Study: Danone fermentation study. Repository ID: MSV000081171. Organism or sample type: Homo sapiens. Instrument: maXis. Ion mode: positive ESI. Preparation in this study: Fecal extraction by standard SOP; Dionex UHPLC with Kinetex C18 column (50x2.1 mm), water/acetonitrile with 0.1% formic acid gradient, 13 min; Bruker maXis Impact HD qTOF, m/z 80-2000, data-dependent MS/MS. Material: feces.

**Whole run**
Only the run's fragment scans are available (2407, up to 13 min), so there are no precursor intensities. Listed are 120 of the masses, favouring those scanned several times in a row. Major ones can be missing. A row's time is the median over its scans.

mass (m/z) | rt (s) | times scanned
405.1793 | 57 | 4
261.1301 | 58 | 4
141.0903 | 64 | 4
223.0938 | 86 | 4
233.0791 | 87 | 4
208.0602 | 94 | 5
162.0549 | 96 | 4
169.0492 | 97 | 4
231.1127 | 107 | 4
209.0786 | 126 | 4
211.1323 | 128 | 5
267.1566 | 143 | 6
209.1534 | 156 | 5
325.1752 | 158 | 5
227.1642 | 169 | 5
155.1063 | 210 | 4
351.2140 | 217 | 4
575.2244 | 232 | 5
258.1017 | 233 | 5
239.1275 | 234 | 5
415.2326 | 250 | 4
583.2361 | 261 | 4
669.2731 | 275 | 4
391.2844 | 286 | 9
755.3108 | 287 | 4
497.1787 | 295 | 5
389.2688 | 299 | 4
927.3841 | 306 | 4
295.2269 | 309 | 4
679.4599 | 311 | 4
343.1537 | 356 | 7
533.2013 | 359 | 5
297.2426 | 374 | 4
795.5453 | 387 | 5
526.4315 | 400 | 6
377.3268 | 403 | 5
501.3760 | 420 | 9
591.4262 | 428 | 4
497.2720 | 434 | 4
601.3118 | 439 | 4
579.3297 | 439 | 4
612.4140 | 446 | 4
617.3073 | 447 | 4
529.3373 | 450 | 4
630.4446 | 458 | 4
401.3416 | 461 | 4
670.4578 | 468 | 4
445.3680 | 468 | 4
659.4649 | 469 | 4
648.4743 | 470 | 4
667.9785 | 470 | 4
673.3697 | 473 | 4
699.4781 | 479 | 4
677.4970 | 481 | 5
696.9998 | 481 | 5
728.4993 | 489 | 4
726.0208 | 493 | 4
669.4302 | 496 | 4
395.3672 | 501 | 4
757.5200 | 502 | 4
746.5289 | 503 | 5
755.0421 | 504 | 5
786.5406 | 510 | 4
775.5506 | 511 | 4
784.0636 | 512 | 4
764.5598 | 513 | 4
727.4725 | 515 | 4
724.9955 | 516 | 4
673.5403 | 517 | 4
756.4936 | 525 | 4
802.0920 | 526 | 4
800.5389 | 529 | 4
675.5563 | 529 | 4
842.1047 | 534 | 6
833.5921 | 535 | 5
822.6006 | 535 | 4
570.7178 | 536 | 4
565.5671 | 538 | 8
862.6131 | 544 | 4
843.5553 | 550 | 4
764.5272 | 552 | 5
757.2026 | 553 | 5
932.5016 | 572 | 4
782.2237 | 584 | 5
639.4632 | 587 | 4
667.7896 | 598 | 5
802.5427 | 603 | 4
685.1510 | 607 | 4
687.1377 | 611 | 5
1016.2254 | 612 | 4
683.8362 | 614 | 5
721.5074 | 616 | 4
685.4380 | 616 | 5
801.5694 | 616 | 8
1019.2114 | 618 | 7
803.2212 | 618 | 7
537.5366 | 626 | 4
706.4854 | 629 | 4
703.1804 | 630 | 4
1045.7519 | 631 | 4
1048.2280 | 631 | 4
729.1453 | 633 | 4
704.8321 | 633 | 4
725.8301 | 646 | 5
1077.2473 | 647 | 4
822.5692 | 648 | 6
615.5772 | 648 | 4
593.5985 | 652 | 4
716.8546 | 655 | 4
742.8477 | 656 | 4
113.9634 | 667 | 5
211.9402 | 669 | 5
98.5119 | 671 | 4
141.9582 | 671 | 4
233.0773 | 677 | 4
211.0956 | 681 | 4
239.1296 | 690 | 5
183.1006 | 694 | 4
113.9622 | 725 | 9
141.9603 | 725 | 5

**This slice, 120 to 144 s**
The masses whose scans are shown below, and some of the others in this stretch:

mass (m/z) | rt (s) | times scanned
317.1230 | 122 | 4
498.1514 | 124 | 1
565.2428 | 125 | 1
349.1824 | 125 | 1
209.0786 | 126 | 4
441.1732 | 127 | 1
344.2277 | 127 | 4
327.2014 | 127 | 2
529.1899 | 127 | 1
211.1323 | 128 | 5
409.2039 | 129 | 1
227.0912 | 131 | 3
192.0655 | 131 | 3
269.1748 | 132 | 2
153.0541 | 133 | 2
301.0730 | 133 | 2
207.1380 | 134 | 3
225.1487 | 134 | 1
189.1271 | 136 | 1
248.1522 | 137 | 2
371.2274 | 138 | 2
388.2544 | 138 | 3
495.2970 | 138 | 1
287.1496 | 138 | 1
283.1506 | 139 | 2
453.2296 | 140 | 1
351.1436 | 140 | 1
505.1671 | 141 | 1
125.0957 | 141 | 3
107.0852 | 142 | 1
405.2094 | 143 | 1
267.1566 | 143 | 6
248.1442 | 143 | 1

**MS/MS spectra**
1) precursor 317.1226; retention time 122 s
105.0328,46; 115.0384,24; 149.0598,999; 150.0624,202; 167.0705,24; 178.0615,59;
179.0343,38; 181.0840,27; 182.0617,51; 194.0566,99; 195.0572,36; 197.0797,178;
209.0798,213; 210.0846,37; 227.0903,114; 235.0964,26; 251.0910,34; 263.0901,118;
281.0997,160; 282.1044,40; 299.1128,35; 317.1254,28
C14H21O8+; most likely C14H20O8 as [M+H]+. No structure assigned. Estimated probability 0.89.
Peak assignments: 105.0328 C7H5O+; 149.0598 C9H9O2+ (loss of C5H12O6); 197.0797 C10H13O4+ (loss of C4H8O4); 209.0798 C11H13O4+ (loss of C3H8O4); 227.0903 C11H15O5+ (loss of C3H6O3); 263.0901 C14H15O5+ (loss of 3 H2O); 317.1254 C14H21O8+ precursor

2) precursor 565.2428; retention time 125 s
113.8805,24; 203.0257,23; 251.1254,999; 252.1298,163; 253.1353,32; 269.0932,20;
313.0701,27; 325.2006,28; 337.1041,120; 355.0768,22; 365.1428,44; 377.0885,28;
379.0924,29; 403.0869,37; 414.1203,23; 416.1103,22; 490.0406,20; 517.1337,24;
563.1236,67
Best ion formula, uncertain: C30H38NaO9+. Estimated probability 0.57.
Peak assignments: 251.1254 C12H20NaO4+; 337.1041 C18H18NaO5+

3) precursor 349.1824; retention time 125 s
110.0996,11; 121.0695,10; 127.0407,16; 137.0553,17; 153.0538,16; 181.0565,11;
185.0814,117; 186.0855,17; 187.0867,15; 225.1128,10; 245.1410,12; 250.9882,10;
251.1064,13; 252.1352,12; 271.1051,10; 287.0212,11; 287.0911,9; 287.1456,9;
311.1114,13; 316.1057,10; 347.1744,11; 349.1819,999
Likely heptaethylene glycol, OCCOCCOCCOCCOCCOCCOCCO (C14H30O8, [M+Na]+). Estimated probability 0.85. Class: Organooxygen compounds. This ion alone may not settle the call.
Peak assignments: 153.0538 C8H9O3+; 185.0814 C9H13O4+; 225.1128 C12H17O4+; 287.1456 C12H24NaO6+ (loss of C2H6O2); 349.1819 C14H30NaO8+ precursor

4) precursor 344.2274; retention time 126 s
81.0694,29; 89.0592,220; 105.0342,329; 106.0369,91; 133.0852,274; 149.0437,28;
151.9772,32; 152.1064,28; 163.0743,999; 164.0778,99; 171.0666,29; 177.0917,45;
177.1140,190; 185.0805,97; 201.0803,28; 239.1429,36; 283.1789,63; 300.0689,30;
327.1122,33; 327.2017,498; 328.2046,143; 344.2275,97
Comes out with scan 3, and the two masses fit one molecule, C14H30O8, as [M+Na]+ there and [M+NH4]+ here. Likely heptaethylene glycol, OCCOCCOCCOCCOCCOCCOCCO (C14H30O8, [M+NH4]+). Estimated probability 0.90.
Peak assignments: 89.0592 C4H9O2+ from *CCOCCO; 105.0342 C7H5O+; 133.0852 C6H13O3+ from *CCOCCOCCO; 163.0743 C10H11O2+; 177.0917 C11H13O2+; 177.1140 C11H15NO+•; 185.0805 C9H13O4+; 327.2017 C14H31O8+ (loss of NH3); 344.2275 C14H34NO8+ precursor
Ranked candidates for C14H30O8 [M+NH4]+: heptaethylene glycol, OCCOCCOCCOCCOCCOCCOCCO, p=0.90; not listed, p=0.10

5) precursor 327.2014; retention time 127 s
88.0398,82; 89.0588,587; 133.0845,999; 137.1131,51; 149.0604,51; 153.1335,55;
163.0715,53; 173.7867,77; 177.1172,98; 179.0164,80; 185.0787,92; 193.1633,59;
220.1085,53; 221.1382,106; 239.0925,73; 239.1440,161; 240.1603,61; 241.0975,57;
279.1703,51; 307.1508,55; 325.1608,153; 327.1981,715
Elutes with scan 3, and together they fit one molecule, C14H30O8, as [M+Na]+ there and [M+H]+ here. Without that clue: Small ions: 89.0588 C4H9O2+, 88.0398 C3H6NO2+. No confident formula. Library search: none.

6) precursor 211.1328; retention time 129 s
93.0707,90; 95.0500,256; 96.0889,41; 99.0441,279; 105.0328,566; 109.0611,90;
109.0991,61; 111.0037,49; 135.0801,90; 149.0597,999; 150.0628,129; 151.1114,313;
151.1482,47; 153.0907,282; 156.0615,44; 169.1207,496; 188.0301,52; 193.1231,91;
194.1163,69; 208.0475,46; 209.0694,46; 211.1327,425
C12H19O3+; most likely C12H18O3 as [M+H]+. No structure assigned. Estimated probability 0.82.
Peak assignments: 93.0707 C7H9+ (loss of C5H10O3); 95.0500 C6H7O+ (loss of C6H12O2); 99.0441 C5H7O2+ (loss of C7H12O); 105.0328 C7H5O+; 135.0801 C9H11O+ (loss of C3H8O2); 149.0597 C9H9O2+; 151.1114 C10H15O+ (loss of C2H4O2); 153.0907 C9H13O2+ (loss of C3H6O); 193.1231 C12H17O2+ (loss of H2O); 211.1327 C12H19O3+ precursor
Ranked candidates for C12H18O3 [M+H]+: CC(=O)C=CC1C2(C)CC(O)CC1(C)O2, p=0.10; not listed, p=0.90

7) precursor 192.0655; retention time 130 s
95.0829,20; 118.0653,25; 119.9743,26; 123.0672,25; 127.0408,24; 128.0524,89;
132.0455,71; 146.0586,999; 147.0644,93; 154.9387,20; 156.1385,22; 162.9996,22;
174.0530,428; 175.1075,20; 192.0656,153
Composition C10H10NO3+; not identified further. This scan alone may not settle the call.

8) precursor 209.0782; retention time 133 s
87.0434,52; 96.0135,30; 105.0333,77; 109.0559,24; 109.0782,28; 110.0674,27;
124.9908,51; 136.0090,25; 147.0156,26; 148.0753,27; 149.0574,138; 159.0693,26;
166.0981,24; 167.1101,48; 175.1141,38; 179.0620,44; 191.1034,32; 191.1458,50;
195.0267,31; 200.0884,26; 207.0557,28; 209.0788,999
Best ion formula, uncertain: C9H14NaO4+.

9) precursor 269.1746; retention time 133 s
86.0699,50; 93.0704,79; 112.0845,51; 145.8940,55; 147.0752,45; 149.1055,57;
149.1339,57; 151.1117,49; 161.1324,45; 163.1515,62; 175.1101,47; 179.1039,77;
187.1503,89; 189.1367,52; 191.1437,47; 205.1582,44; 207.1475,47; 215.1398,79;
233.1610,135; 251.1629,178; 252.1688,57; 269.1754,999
Composition C15H25O4+; not identified further.

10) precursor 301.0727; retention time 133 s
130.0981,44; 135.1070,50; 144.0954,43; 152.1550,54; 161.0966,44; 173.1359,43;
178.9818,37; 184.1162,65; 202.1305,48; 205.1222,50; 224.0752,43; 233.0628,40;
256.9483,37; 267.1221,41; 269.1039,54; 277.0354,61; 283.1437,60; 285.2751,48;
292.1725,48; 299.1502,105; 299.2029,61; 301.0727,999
Best ion formula, uncertain: C16H14ClN2O2+. This scan alone may not settle the call.

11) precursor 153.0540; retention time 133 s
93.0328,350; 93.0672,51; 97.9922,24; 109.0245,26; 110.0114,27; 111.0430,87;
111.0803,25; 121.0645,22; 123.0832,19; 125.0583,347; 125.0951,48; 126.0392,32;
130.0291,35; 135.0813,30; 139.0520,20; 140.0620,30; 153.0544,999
Composition C8H9O3+; not identified further. This scan alone may not settle the call.

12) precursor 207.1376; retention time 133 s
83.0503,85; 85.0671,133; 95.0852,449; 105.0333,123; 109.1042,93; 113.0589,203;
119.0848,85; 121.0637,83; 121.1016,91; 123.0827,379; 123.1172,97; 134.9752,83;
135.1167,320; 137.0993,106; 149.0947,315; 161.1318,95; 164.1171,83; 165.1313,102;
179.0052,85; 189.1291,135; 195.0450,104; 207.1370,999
Composition C13H19O2+; not identified further. This scan alone may not settle the call.

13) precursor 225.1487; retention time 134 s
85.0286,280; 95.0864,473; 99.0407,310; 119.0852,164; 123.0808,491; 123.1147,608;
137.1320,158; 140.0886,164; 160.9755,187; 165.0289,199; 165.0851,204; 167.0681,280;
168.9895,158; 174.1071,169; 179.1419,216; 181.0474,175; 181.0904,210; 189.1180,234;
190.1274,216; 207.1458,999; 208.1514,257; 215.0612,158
Precursor loses CH2O2 to 179.1419. Small ions: 137.1320 C10H17+, 123.0808 C8H11O+, 119.0852 C9H11+, 85.0286 C4H5O2+. No confident formula. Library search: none.

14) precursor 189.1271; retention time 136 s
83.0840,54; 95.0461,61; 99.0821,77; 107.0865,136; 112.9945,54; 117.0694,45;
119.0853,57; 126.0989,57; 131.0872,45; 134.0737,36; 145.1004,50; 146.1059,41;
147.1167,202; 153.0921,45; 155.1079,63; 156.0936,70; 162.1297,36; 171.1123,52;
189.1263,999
Best ion formula, uncertain: C13H17O+.

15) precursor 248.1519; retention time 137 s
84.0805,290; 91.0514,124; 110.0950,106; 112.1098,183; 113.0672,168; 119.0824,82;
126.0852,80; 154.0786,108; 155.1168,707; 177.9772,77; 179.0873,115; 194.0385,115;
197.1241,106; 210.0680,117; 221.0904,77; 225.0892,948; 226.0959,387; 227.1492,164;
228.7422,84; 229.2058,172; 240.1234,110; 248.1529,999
Small ions: 84.0805 C5H10N+. No confident formula. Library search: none.

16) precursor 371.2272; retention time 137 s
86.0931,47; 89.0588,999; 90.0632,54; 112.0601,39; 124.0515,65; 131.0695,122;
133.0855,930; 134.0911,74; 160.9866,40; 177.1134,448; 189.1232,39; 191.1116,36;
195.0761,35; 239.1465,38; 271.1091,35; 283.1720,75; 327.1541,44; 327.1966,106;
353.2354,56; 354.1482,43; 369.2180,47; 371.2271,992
Composition C16H35O9+; not identified further. This scan alone may not settle the call. Estimated probability 0.97.
Peak assignments: 89.0588 C4H9O2+; 131.0695 C6H11O3+; 133.0855 C6H13O3+; 371.2271 C16H35O9+ precursor

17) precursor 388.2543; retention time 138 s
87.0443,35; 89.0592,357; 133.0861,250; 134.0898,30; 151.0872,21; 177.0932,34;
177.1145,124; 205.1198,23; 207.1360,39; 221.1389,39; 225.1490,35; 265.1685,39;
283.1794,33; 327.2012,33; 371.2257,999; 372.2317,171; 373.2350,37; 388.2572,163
Likely Octaethylene glycol, OCCOCCOCCOCCOCCOCCOCCOCCO (C16H34O9, [M+NH4]+). Estimated probability 0.88. Class: Organooxygen compounds.
Peak assignments: 89.0592 C4H9O2+ from *CCOCCO; 133.0861 C6H13O3+ from *CCOCCOCCO; 177.1145 C11H15NO+•; 371.2257 C16H35O9+ (loss of NH3); 388.2572 C16H38NO9+ precursor
Ranked candidates for C16H34O9 [M+NH4]+: Octaethylene glycol, OCCOCCOCCOCCOCCOCCOCCOCCO, p=0.88; not listed, p=0.12

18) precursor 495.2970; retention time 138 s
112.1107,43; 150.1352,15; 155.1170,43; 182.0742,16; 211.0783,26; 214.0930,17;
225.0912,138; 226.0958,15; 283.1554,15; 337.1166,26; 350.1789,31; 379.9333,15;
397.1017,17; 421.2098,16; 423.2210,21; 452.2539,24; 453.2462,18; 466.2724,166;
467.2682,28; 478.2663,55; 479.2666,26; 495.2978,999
Composition C28H39N4O4+; not identified further. This scan alone may not settle the call.

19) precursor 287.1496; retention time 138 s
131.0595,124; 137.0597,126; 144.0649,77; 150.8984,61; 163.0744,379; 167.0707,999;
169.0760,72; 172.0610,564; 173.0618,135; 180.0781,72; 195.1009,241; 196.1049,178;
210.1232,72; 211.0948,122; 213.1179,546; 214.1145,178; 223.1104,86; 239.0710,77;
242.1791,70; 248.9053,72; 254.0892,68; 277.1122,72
Composition C14H23O6+; not identified further. This scan alone may not settle the call. Much of the strong signal is not assigned to this ion.

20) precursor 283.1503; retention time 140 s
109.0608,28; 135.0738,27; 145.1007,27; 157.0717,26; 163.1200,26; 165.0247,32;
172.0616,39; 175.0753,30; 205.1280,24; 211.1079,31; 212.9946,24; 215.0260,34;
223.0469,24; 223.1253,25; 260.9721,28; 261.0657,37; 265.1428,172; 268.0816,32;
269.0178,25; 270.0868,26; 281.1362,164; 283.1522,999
Small ions: 145.1007 C11H13+. No confident formula. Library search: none.

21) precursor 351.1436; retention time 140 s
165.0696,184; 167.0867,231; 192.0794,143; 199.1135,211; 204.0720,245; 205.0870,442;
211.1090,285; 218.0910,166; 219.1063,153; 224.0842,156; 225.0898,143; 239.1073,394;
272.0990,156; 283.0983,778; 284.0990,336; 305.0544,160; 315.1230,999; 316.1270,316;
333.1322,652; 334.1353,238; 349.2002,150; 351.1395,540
Precursor loses H2O to 333.1322, 2 H2O to 315.1230. No confident formula. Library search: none.

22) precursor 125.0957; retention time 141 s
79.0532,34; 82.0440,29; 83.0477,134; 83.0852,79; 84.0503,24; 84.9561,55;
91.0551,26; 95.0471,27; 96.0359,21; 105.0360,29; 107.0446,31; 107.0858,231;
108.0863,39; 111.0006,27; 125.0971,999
Composition C8H13O+; not identified further. This scan alone may not settle the call.

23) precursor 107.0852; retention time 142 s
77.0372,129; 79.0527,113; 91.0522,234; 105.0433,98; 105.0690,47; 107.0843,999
Composition C8H11+; not identified further.

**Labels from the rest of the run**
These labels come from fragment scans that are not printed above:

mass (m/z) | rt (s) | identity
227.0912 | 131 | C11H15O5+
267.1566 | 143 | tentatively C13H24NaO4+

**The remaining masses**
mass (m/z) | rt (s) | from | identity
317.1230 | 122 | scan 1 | probably C14H20O8 [M+H]+
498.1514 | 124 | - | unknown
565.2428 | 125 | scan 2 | tentatively C30H38NaO9+
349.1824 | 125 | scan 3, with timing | probably [M+Na]+ of the molecule that gives 344.2277 (likely heptaethylene glycol), usually a lab contaminant
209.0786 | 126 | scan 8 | tentatively C9H14NaO4+
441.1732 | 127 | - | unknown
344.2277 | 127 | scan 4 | likely heptaethylene glycol, C14H30O8 [M+NH4]+, usually a lab contaminant
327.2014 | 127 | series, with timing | probably [M+H]+ of the molecule that gives 344.2277 (likely heptaethylene glycol), usually a lab contaminant
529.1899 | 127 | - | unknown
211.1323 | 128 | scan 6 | probably C12H18O3 [M+H]+
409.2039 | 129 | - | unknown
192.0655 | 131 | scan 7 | probably C10H10NO3+
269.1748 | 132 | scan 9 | probably C15H25O4+
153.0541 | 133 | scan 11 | probably C8H9O3+
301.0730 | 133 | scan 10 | tentatively C16H14ClN2O2+
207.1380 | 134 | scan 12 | probably C13H19O2+
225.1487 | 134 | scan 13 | unknown
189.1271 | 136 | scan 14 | tentatively C13H17O+
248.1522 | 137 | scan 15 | unknown
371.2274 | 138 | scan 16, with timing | probably [M+H]+ of the molecule that gives 388.2544 (likely Octaethylene glycol), usually a lab contaminant
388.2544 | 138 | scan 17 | likely Octaethylene glycol, C16H34O9 [M+NH4]+, usually a lab contaminant
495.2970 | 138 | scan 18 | probably C28H39N4O4+
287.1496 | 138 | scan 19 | probably C14H23O6+ (the spectrum may be mixed)
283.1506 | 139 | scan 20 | unknown
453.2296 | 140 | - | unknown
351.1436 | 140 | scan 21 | unknown
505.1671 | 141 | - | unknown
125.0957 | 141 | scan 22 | probably C8H13O+
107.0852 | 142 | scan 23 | probably C8H11+
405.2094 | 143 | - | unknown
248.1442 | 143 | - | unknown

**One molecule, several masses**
- At 127 s, 3 masses probably come from one molecule, likely heptaethylene glycol (C14H30O8), usually a lab contaminant: 344.2277 [M+NH4]+, 327.2014 [M+H]+ and 349.1824 [M+Na]+.
- At 138 s, 2 masses probably come from one molecule, likely Octaethylene glycol (C16H34O9), usually a lab contaminant: 388.2544 [M+NH4]+ and 371.2274 [M+H]+.